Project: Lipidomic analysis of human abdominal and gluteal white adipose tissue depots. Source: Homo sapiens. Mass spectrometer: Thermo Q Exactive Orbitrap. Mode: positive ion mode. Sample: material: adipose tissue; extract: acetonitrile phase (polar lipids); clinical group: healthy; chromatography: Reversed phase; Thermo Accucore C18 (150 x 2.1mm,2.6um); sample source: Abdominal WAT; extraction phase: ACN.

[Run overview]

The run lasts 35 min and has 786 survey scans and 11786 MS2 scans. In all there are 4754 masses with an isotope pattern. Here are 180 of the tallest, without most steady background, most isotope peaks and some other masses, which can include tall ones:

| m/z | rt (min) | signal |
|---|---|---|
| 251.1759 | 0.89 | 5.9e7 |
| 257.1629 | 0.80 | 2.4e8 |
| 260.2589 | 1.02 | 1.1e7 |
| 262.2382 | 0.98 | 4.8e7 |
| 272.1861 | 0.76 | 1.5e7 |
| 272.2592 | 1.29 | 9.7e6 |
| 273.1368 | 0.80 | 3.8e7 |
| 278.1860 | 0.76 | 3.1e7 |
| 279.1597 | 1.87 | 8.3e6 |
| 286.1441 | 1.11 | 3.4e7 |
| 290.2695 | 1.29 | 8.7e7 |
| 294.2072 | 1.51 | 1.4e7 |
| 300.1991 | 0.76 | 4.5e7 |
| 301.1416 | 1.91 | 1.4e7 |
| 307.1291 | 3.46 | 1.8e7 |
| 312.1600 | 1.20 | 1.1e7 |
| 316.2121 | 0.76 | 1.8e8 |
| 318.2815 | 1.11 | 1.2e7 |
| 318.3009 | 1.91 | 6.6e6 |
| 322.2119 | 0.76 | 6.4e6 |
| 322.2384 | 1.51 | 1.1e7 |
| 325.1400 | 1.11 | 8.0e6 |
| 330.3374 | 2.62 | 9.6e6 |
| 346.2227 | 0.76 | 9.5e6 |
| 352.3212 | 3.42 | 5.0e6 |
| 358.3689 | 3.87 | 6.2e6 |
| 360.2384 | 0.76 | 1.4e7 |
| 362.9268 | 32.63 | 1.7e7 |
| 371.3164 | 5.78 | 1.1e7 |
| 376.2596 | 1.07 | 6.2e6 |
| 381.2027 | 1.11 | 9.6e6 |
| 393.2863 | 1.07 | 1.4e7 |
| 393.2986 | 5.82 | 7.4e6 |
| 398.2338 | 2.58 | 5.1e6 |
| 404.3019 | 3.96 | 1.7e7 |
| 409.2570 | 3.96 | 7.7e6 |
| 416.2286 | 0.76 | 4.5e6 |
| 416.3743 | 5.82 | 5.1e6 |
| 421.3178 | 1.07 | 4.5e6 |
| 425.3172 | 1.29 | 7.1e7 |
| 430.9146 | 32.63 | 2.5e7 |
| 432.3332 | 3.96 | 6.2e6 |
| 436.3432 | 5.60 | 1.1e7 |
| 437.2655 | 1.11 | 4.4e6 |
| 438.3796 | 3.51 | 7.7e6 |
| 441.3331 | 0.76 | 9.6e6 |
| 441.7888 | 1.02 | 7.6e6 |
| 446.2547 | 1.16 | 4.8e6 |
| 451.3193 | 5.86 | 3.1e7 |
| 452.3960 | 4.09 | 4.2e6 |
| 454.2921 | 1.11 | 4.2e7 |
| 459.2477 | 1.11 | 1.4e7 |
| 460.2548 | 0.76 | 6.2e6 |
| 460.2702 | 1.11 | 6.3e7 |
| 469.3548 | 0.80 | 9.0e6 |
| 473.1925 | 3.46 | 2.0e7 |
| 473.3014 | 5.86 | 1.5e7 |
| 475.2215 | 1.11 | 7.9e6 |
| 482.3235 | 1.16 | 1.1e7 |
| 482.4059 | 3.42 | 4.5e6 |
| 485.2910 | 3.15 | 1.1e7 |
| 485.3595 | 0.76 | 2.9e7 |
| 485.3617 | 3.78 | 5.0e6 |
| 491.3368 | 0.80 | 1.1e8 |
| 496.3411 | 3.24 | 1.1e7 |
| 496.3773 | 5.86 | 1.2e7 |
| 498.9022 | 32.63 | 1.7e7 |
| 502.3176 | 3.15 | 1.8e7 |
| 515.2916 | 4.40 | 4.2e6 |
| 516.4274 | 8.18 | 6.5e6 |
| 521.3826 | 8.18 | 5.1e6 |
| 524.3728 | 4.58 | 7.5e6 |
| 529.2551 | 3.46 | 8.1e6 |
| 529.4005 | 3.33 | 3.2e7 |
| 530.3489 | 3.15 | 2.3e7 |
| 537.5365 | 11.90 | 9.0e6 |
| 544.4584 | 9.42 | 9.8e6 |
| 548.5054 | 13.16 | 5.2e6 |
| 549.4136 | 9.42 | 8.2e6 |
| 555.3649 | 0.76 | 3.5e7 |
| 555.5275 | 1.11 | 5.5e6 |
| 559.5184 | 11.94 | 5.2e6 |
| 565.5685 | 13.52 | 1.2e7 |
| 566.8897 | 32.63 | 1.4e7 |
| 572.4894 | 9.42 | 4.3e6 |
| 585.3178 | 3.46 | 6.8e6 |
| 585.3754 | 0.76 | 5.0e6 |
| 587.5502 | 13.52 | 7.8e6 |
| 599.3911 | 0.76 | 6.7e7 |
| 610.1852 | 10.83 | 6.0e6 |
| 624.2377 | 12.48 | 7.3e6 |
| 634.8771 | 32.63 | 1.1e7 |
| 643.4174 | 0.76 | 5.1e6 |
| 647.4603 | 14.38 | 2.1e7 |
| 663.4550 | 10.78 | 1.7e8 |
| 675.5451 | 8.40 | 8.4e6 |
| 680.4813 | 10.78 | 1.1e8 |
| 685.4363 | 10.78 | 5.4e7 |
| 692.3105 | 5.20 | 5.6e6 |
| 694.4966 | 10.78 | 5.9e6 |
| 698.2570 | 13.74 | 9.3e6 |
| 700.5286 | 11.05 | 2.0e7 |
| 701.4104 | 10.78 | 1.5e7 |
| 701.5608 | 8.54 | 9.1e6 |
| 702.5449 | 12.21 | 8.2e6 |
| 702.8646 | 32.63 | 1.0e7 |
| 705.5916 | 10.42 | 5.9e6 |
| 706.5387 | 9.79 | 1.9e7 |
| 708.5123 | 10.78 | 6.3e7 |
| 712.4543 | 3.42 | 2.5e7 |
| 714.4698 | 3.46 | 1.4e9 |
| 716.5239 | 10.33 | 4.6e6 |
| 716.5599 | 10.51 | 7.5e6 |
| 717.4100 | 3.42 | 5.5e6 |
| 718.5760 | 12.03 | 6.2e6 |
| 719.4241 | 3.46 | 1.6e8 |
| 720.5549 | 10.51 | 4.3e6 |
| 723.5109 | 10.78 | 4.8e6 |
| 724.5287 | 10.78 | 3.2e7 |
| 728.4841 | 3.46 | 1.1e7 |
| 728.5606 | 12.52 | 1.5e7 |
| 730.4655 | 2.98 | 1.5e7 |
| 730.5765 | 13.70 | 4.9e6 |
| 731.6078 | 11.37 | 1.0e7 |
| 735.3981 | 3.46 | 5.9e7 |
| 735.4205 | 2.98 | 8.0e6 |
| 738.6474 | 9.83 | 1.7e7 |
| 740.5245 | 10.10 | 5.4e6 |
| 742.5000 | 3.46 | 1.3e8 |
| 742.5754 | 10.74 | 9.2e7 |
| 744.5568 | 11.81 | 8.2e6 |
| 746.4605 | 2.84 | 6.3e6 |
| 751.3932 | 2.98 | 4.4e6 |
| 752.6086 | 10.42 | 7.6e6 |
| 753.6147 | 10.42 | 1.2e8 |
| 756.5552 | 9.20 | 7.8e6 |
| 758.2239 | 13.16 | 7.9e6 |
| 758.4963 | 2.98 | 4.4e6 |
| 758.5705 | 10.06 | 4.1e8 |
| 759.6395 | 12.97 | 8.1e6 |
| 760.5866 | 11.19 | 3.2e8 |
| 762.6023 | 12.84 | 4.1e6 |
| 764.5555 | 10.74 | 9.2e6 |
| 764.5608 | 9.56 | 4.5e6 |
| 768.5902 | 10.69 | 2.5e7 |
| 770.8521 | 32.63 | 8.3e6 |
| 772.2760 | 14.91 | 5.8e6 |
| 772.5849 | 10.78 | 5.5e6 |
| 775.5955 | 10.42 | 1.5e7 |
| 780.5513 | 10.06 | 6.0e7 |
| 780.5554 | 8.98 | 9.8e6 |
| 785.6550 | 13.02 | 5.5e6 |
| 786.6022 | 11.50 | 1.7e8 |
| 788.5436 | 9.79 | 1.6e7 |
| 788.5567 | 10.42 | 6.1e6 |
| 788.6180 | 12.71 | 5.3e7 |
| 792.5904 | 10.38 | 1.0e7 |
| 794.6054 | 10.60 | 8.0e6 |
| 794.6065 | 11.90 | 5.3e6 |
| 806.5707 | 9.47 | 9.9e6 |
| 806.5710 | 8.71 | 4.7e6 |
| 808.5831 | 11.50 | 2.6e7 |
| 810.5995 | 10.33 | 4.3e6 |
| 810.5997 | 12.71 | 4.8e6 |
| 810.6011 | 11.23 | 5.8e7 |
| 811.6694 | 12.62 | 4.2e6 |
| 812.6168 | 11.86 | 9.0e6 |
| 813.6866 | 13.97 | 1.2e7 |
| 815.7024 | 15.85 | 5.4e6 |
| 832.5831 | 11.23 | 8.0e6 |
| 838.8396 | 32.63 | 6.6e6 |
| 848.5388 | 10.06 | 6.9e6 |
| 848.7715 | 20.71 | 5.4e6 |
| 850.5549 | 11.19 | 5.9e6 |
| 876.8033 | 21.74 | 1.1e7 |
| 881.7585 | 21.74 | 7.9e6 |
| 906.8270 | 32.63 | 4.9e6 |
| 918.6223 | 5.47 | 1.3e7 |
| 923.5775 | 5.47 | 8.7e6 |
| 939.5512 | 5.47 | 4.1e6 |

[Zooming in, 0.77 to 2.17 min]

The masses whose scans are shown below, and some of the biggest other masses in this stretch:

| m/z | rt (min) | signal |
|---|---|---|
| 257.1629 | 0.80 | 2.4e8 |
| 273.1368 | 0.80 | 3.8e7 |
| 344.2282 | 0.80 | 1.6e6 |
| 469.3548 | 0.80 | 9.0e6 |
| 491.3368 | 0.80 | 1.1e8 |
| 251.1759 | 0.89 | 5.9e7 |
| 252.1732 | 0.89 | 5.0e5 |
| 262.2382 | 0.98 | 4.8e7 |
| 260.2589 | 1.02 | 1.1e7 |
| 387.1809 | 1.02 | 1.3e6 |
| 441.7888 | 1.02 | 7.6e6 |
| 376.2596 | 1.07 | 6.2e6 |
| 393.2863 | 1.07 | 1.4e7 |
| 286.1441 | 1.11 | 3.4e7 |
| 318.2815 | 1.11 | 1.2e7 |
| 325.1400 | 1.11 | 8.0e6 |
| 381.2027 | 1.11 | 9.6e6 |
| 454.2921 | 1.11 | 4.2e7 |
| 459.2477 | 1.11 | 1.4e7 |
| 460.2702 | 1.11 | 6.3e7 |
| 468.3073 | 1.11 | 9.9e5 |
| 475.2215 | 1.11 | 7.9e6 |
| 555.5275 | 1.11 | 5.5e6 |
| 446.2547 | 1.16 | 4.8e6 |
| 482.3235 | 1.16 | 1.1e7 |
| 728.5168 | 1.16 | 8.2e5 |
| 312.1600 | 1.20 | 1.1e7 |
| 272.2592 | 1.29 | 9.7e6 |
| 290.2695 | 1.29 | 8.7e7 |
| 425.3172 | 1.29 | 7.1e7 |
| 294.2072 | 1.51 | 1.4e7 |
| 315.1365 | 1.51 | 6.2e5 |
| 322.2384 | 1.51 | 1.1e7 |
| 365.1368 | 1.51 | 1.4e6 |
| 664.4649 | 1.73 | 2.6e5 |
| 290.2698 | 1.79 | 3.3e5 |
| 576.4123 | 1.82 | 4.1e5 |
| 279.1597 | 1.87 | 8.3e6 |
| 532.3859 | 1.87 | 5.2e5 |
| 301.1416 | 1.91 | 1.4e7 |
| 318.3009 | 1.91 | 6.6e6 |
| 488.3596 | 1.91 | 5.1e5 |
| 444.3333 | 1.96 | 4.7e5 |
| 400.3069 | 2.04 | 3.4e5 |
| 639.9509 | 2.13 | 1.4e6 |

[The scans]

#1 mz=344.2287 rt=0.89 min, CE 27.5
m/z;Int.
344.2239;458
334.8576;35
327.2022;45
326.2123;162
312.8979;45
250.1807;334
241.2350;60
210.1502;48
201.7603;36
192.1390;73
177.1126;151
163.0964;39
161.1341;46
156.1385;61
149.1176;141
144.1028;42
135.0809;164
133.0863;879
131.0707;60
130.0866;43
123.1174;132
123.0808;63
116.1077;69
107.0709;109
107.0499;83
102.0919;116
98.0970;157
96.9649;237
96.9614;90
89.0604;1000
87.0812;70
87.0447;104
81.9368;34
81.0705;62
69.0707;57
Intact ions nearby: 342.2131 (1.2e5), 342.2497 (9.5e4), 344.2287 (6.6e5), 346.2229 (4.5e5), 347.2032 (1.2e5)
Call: Likely heptaethylene glycol, OCCOCCOCCOCCOCCOCCOCCO (C14H30O8, [M+NH4]+). (p = 0.80).
Assigned peaks: 69.0707 C5H9+; 81.0705 C6H9+; 87.0447 C4H7O2+; 87.0812 C5H11O+; 89.0604 C4H9O2+; 107.0499 C7H7O+; 107.0709 C4H11O3+; 123.0808 C8H11O+; 123.1174 C9H15+; 131.0707 C6H11O3+; 133.0863 C6H13O3+; 135.0809 C9H11O+; 149.1176 C7H17O3+; 156.1385 C9H18NO+; 177.1126 C8H17O4+; 210.1502 C12H20NO2+; 327.2022 C14H31O8+ (NH3 lost)
Chance of each structure for C14H30O8 [M+NH4]+: heptaethylene glycol, OCCOCCOCCOCCOCCOCCOCCO: 0.80; not listed: 0.20

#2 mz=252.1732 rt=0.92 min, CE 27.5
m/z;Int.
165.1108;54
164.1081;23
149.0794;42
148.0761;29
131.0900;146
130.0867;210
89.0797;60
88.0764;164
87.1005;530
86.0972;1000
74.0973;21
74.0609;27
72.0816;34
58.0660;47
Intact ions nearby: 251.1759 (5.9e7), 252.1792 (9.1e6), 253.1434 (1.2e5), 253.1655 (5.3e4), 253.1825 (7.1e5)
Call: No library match. No formula scored well. Small ions: 88.0764 C4H10NO+, 86.0972 C5H12N+. Often a marker: 86.0972 (leucine or isoleucine immonium); isomers are possible. The spectrum may be mixed.

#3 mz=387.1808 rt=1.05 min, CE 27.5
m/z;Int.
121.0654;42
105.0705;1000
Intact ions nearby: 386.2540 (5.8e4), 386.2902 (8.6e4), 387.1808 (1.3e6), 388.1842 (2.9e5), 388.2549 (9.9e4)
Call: [M+H]+ of C22H26O6; best candidate, uncertain: Cc1ccc(C2OC3COC(c4ccc(C)cc4)OC3C(C(O)CO)O2)cc1. (p = 0.50).
Assigned peaks: 105.0705 C8H9+; 121.0654 C8H9O+
Chance of each structure for C22H26O6 [M+H]+: Cc1ccc(C2OC3COC(c4ccc(C)cc4)OC3C(C(O)CO)O2)cc1: 0.50; Cc1ccc(C2OCC(C3OC(c4ccc(C)cc4)OC3C(O)CO)O2)cc1: 0.05; Cc1ccc(C2OCC(C(O)C(O)C3COC(c4ccc(C)cc4)O3)O2)cc1: 0.04; not listed: 0.41

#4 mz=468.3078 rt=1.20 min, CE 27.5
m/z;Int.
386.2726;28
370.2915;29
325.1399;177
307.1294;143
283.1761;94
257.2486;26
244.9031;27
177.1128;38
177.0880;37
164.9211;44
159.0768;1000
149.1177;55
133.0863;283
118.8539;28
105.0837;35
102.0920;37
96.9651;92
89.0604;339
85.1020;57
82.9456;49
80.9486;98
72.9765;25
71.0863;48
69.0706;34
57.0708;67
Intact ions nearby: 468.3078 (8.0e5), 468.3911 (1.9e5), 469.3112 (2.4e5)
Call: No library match. Tentative formulas, best first: C24H42N3O6+, score 0.43. Small ions: 159.0768 C6H11N2O3+, 149.1177 C7H17O3+, 133.0863 C6H13O3+, 89.0604 C4H9O2+. Often a marker: 133.0863 (polyethylene glycol unit), 89.0604 (polyethylene glycol unit); isomers are possible.

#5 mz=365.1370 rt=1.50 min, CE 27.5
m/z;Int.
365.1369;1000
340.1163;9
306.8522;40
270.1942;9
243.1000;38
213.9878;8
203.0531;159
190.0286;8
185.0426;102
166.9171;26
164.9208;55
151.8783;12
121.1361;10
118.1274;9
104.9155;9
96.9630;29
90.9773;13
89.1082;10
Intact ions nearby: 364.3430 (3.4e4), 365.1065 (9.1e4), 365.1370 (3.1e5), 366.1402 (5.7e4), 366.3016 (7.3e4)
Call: Ion formula probably C20H22NaO5+. This ion alone may not settle the call.

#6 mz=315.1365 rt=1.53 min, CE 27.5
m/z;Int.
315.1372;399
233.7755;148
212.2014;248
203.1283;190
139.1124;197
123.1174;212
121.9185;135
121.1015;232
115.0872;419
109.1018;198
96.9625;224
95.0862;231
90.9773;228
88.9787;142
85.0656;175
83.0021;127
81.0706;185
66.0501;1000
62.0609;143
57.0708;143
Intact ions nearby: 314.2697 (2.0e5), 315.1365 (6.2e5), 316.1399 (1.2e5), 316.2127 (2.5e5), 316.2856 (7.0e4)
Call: Ion formula C17H24KO3+; adduct and structure open. This ion alone may not settle the call.

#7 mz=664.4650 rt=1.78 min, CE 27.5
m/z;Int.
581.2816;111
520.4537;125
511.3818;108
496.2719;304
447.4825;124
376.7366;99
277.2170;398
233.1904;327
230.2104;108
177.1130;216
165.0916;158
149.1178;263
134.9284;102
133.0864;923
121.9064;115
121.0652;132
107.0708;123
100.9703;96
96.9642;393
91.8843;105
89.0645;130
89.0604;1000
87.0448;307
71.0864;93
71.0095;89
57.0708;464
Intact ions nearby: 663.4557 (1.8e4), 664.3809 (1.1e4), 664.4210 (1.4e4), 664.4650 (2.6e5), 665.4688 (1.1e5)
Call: [M+NH4]+ of C34H62O11; best candidate, uncertain: Oxtoxynol-10, CC(C)(C)CC(C)(C)c1ccc(OCCOCCOCCOCCOCCOCCOCCOCCOCCOCCO)cc1. (p = 0.51). Class: Benzene and substituted derivatives.
Assigned peaks: 57.0708 C4H9+; 71.0864 C5H11+; 87.0448 C4H7O2+; 89.0604 C4H9O2+; 107.0708 C4H11O3+; 121.0652 C8H9O+; 133.0864 C6H13O3+; 149.1178 C7H17O3+; 165.0916 C10H13O2+; 177.1130 C8H17O4+; 233.1904 C16H25O+; 277.2170 C18H29O2+
Chance of each structure for C34H62O11 [M+NH4]+: Oxtoxynol-10, CC(C)(C)CC(C)(C)c1ccc(OCCOCCOCCOCCOCCOCCOCCOCCOCCOCCO)cc1: 0.51; not listed: 0.49

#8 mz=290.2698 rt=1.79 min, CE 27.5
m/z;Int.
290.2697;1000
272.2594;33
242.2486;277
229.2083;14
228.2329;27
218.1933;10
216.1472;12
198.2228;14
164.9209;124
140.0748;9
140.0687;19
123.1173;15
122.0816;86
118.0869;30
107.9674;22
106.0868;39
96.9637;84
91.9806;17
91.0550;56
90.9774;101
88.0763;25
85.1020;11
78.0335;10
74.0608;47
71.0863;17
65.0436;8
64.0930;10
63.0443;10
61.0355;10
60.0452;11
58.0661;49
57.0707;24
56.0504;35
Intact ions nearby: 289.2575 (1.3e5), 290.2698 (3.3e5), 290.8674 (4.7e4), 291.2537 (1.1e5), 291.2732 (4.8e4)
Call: Ion formula C16H36NO3+; adduct and structure open. (p = 0.98). Class: Organonitrogen compounds.
Assigned peaks: 56.0504 C3H6N+; 57.0707 C4H9+; 58.0661 C3H8N+; 60.0452 C2H6NO+; 71.0863 C5H11+; 74.0608 C3H8NO+; 88.0763 C4H10NO+; 91.0550 C7H7+; 106.0868 C4H12NO2+; 118.0869 C5H12NO2+; 122.0816 C4H12NO3+; 123.1173 C9H15+; 198.2228 C13H28N+ (C3H8O3 lost); 228.2329 C14H30NO+ (C2H6O2 lost); 242.2486 C15H32NO+ (CH4O2 lost); 272.2594 C16H34NO2+ (H2O lost); 290.2697 C16H36NO3+ (precursor)

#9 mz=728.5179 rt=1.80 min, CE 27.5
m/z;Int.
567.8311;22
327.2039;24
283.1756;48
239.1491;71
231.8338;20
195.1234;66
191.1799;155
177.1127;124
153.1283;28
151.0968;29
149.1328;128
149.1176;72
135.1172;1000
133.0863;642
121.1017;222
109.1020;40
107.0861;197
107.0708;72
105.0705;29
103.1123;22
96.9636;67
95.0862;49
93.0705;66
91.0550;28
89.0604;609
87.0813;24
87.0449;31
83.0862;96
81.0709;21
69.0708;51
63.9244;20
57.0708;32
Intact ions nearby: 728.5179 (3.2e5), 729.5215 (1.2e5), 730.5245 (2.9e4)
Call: Ion formula probably C36H74NO13+. This spectrum alone may not be enough to confirm it. (p = 0.81).
Assigned peaks: 69.0708 C5H9+; 83.0862 C6H11+; 89.0604 C4H9O2+; 93.0705 C7H9+; 95.0862 C7H11+; 107.0708 C4H11O3+; 107.0861 C8H11+; 121.1017 C9H13+; 133.0863 C6H13O3+; 135.1172 C10H15+; 149.1176 C7H17O3+; 149.1328 C11H17+; 177.1127 C8H17O4+; 191.1799 C14H23+; 195.1234 C8H19O5+; 239.1491 C10H23O6+; 283.1756 C12H27O7+
Chance of each structure for C36H70O13 [M+NH4]+: CCCCCCCCCC(=O)OCCOCCOCCOCCOCCOCCOCCOCCOCCOCCOC(=O)CCCCC: 0.12; CCCCC(CC)C(=O)OCCOCCOCCOCCOCCOCCOCCOCCOCCOCCOC(=O)C(CC)CCCC: 0.08; CCCCCCCC(=O)OCCOCCOCCOCCOCCOCCOCCOCCOCCOCCOC(=O)C(CC)CCCC: 0.04; not listed: 0.76

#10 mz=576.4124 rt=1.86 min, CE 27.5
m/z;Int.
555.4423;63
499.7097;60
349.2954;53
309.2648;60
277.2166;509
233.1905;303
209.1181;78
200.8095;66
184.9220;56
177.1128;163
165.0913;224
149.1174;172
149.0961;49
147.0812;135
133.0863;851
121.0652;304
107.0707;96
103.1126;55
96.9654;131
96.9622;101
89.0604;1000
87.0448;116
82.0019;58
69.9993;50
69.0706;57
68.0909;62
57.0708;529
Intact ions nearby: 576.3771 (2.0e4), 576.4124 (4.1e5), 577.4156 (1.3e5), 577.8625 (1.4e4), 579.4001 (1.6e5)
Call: [M+NH4]+ of C30H54O9; best candidate, uncertain: Anapoe-X-114, CC(C)(C)CC(C)(C)c1ccc(OCCOCCOCCOCCOCCOCCOCCOCCO)cc1. (p = 0.50).
Assigned peaks: 57.0708 C4H9+; 69.0706 C5H9+; 87.0448 C4H7O2+; 89.0604 C4H9O2+; 103.1126 C6H15O+; 107.0707 C4H11O3+; 121.0652 C8H9O+; 133.0863 C6H13O3+; 147.0812 C10H11O+; 149.0961 C10H13O+; 149.1174 C7H17O3+; 165.0913 C10H13O2+; 177.1128 C8H17O4+; 209.1181 C12H17O3+; 233.1905 C16H25O+; 277.2166 C18H29O2+; 349.2954 C19H41O5+
Chance of each structure for C30H54O9 [M+NH4]+: Anapoe-X-114, CC(C)(C)CC(C)(C)c1ccc(OCCOCCOCCOCCOCCOCCOCCOCCO)cc1: 0.50; CCCCCCCCc1ccc(OCCOCCOCCOCCOCCOCCOCCOCCO)cc1: 0.11; not listed: 0.39

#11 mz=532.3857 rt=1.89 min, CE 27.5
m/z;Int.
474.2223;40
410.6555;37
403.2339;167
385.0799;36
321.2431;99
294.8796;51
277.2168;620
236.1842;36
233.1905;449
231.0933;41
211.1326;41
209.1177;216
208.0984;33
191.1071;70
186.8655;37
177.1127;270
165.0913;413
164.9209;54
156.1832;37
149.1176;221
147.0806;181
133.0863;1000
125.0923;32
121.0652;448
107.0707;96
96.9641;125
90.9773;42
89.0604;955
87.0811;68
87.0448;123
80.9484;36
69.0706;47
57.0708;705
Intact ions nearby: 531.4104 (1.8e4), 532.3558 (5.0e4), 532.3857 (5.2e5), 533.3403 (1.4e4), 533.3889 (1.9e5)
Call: Likely CC(C)(C)CC(C)(C)c1ccc(OCCOCCOCCOCCOCCOCCOCCO)cc1 (C28H50O8, [M+NH4]+). (p = 0.76). Class: Benzene and substituted derivatives.
Assigned peaks: 57.0708 C4H9+; 69.0706 C5H9+; 87.0448 C4H7O2+; 87.0811 C5H11O+; 107.0707 C4H11O3+; 121.0652 C8H9O+; 147.0806 C10H11O+; 149.1176 C7H17O3+; 165.0913 C10H13O2+; 191.1071 C12H15O2+; 209.1177 C12H17O3+; 211.1326 C12H19O3+; 233.1905 C16H25O+; 277.2168 C18H29O2+; 403.2339 C20H35O8+
Chance of each structure for C28H50O8 [M+NH4]+: CC(C)(C)CC(C)(C)c1ccc(OCCOCCOCCOCCOCCOCCOCCO)cc1: 0.76; not listed: 0.24

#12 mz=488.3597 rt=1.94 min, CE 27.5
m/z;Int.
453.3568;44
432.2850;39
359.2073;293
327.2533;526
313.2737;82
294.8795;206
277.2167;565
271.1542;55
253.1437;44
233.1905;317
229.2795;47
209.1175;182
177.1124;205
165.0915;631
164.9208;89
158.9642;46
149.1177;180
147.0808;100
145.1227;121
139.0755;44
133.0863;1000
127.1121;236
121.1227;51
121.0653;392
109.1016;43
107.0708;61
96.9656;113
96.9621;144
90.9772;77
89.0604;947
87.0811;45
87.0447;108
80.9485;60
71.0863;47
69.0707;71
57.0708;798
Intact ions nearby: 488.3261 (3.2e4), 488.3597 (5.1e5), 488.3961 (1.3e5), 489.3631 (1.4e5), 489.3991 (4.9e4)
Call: Likely CC(C)(C)CC(C)(C)c1ccc(OCCOCCOCCOCCOCCOCCO)cc1 (C26H46O7, [M+NH4]+). (p = 0.71). Class: Benzene and substituted derivatives.
Assigned peaks: 57.0708 C4H9+; 69.0707 C5H9+; 71.0863 C5H11+; 87.0447 C4H7O2+; 87.0811 C5H11O+; 107.0708 C4H11O3+; 109.1016 C8H13+; 121.0653 C8H9O+; 127.1121 C8H15O+; 139.0755 C8H11O2+; 145.1227 C8H17O2+; 147.0808 C10H11O+; 149.1177 C7H17O3+; 165.0915 C10H13O2+; 209.1175 C12H17O3+; 233.1905 C16H25O+; 253.1437 C14H21O4+; 271.1542 C14H23O5+; 313.2737 C19H37O3+; 327.2533 C19H35O4+; 359.2073 C18H31O7+
Chance of each structure for C26H46O7 [M+NH4]+: CC(C)(C)CC(C)(C)c1ccc(OCCOCCOCCOCCOCCOCCO)cc1: 0.71; not listed: 0.29

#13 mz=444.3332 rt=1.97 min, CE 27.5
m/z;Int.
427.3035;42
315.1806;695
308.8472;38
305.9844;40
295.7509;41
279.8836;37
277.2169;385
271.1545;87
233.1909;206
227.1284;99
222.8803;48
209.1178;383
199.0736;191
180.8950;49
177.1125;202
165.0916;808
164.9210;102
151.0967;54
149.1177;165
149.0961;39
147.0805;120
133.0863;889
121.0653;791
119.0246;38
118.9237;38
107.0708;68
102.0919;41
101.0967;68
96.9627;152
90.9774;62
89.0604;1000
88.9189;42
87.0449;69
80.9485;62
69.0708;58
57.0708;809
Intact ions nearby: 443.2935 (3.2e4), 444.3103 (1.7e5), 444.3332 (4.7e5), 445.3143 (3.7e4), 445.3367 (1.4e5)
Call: Likely CC(C)(C)CC(C)(C)c1ccc(OCCOCCOCCOCCOCCO)cc1 (C24H42O6, [M+NH4]+). (p = 0.75). Class: Benzene and substituted derivatives.
Assigned peaks: 57.0708 C4H9+; 69.0708 C5H9+; 87.0449 C4H7O2+; 101.0967 C6H13O+; 107.0708 C4H11O3+; 121.0653 C8H9O+; 147.0805 C10H11O+; 149.1177 C7H17O3+; 151.0967 C6H15O4+; 165.0916 C10H13O2+; 209.1178 C12H17O3+; 227.1284 C12H19O4+; 233.1909 C16H25O+; 271.1545 C14H23O5+; 315.1806 C16H27O6+
Chance of each structure for C24H42O6 [M+NH4]+: CC(C)(C)CC(C)(C)c1ccc(OCCOCCOCCOCCOCCO)cc1: 0.75; not listed: 0.25

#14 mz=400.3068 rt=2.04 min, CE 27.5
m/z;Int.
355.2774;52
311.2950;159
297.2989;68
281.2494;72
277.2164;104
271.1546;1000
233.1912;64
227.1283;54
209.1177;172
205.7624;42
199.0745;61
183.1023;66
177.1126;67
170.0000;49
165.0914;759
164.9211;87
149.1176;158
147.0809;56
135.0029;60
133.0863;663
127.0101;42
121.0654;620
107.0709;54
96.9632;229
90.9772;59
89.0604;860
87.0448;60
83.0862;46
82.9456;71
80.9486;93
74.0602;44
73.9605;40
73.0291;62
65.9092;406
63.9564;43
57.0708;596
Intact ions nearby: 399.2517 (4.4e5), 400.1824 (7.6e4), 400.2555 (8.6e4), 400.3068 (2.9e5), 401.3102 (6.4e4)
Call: Likely Triton X-45(n=4), CC(C)(C)CC(C)(C)c1ccc(OCCOCCOCCOCCO)cc1 (C22H38O5, [M+NH4]+). (p = 0.77). Class: Benzene and substituted derivatives.
Assigned peaks: 57.0708 C4H9+; 73.0291 C3H5O2+; 83.0862 C6H11+; 87.0448 C4H7O2+; 107.0709 C4H11O3+; 121.0654 C8H9O+; 147.0809 C10H11O+; 149.1176 C7H17O3+; 165.0914 C10H13O2+; 183.1023 C10H15O3+; 209.1177 C12H17O3+; 227.1283 C12H19O4+; 271.1546 C14H23O5+; 311.2950 C20H39O2+ (C2H3NO3 lost)
Chance of each structure for C22H38O5 [M+NH4]+: Triton X-45(n=4), CC(C)(C)CC(C)(C)c1ccc(OCCOCCOCCOCCO)cc1: 0.77; not listed: 0.23

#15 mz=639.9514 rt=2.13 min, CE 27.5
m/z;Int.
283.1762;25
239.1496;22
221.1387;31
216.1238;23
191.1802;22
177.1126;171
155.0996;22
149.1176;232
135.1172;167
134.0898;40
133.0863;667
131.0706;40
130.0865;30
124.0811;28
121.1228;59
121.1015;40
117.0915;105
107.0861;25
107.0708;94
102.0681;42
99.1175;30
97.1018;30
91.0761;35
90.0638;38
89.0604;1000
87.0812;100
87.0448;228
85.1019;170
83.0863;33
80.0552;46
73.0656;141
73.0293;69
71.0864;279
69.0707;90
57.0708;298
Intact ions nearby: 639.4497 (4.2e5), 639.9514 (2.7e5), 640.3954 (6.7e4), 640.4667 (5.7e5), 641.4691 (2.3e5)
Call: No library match. No formula scored well. Small ions: 149.1176 C7H17O3+, 135.1172 C10H15+, 133.0863 C6H13O3+, 117.0915 C6H13O2+, 107.0708 C4H11O3+, 89.0604 C4H9O2+, 87.0812 C5H11O+, 87.0448 C4H7O2+. Often a marker: 133.0863 (polyethylene glycol unit), 89.0604 (polyethylene glycol unit); isomers are possible.

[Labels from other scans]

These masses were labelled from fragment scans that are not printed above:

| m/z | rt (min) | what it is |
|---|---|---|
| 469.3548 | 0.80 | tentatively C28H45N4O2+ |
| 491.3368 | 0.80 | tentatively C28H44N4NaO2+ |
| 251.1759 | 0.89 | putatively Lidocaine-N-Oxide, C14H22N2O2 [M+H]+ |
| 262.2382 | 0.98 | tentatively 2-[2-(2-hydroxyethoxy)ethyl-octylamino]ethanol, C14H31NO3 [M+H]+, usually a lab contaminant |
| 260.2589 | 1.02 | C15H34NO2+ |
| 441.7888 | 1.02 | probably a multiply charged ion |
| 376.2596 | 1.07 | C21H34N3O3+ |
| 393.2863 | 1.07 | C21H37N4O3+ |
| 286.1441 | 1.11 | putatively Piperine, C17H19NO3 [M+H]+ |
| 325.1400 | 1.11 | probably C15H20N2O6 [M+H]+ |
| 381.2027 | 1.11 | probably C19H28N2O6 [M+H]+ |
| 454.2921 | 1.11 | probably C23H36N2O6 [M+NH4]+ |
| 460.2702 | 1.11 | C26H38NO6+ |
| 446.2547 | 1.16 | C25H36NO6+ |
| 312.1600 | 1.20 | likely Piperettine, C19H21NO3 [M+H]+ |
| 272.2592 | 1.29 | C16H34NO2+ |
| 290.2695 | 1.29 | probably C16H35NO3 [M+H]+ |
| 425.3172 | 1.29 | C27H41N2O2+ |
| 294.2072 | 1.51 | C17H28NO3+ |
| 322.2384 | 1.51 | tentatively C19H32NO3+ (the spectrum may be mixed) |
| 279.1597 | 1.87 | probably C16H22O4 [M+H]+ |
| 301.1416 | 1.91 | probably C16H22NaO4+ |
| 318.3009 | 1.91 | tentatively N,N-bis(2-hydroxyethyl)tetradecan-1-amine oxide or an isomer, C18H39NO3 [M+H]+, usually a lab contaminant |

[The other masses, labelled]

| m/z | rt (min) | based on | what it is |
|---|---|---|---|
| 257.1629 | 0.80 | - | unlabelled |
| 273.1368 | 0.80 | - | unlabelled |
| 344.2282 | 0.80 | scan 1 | likely heptaethylene glycol, C14H30O8 [M+NH4]+, usually a lab contaminant |
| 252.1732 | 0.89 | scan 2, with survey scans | probably an isotope peak of 251.1759 |
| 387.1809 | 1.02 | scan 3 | tentatively Cc1ccc(C2OC3COC(c4ccc(C)cc4)OC3C(C(O)CO)O2)cc1, C22H26O6 [M+H]+ |
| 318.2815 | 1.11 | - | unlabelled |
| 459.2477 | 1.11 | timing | probably [M+Na]+ of the molecule that gives 454.2921 (C23H36N2O6) |
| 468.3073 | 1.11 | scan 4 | unlabelled |
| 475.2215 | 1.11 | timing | probably [M+K]+ of the molecule that gives 454.2921 (C23H36N2O6) |
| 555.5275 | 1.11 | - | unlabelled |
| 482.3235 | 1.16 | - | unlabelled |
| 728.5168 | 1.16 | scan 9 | tentatively C36H74NO13+ |
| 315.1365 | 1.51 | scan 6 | probably C17H24KO3+ |
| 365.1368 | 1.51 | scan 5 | tentatively C20H22NaO5+ |
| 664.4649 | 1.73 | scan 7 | tentatively Oxtoxynol-10, C34H62O11 [M+NH4]+, usually a lab contaminant |
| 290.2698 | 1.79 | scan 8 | C16H36NO3+ |
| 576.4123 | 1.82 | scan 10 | tentatively Anapoe-X-114, C30H54O9 [M+NH4]+, usually a lab contaminant |
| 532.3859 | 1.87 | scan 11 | likely CC(C)(C)CC(C)(C)c1ccc(OCCOCCOCCOCCOCCOCCOCCO)cc1, C28H50O8 [M+NH4]+, usually a lab contaminant |
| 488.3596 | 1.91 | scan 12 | likely CC(C)(C)CC(C)(C)c1ccc(OCCOCCOCCOCCOCCOCCO)cc1, C26H46O7 [M+NH4]+, usually a lab contaminant |
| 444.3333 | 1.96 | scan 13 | likely CC(C)(C)CC(C)(C)c1ccc(OCCOCCOCCOCCOCCO)cc1, C24H42O6 [M+NH4]+, usually a lab contaminant |
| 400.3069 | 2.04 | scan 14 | likely Triton X-45(n=4), C22H38O5 [M+NH4]+, usually a lab contaminant |
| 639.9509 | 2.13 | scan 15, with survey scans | probably an isotope peak of 639.4492 |

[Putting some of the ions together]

- At 1.11 min, 3 masses probably come from one molecule, C23H36N2O6: 454.2921 [M+NH4]+, 459.2477 [M+Na]+ and 475.2215 [M+K]+.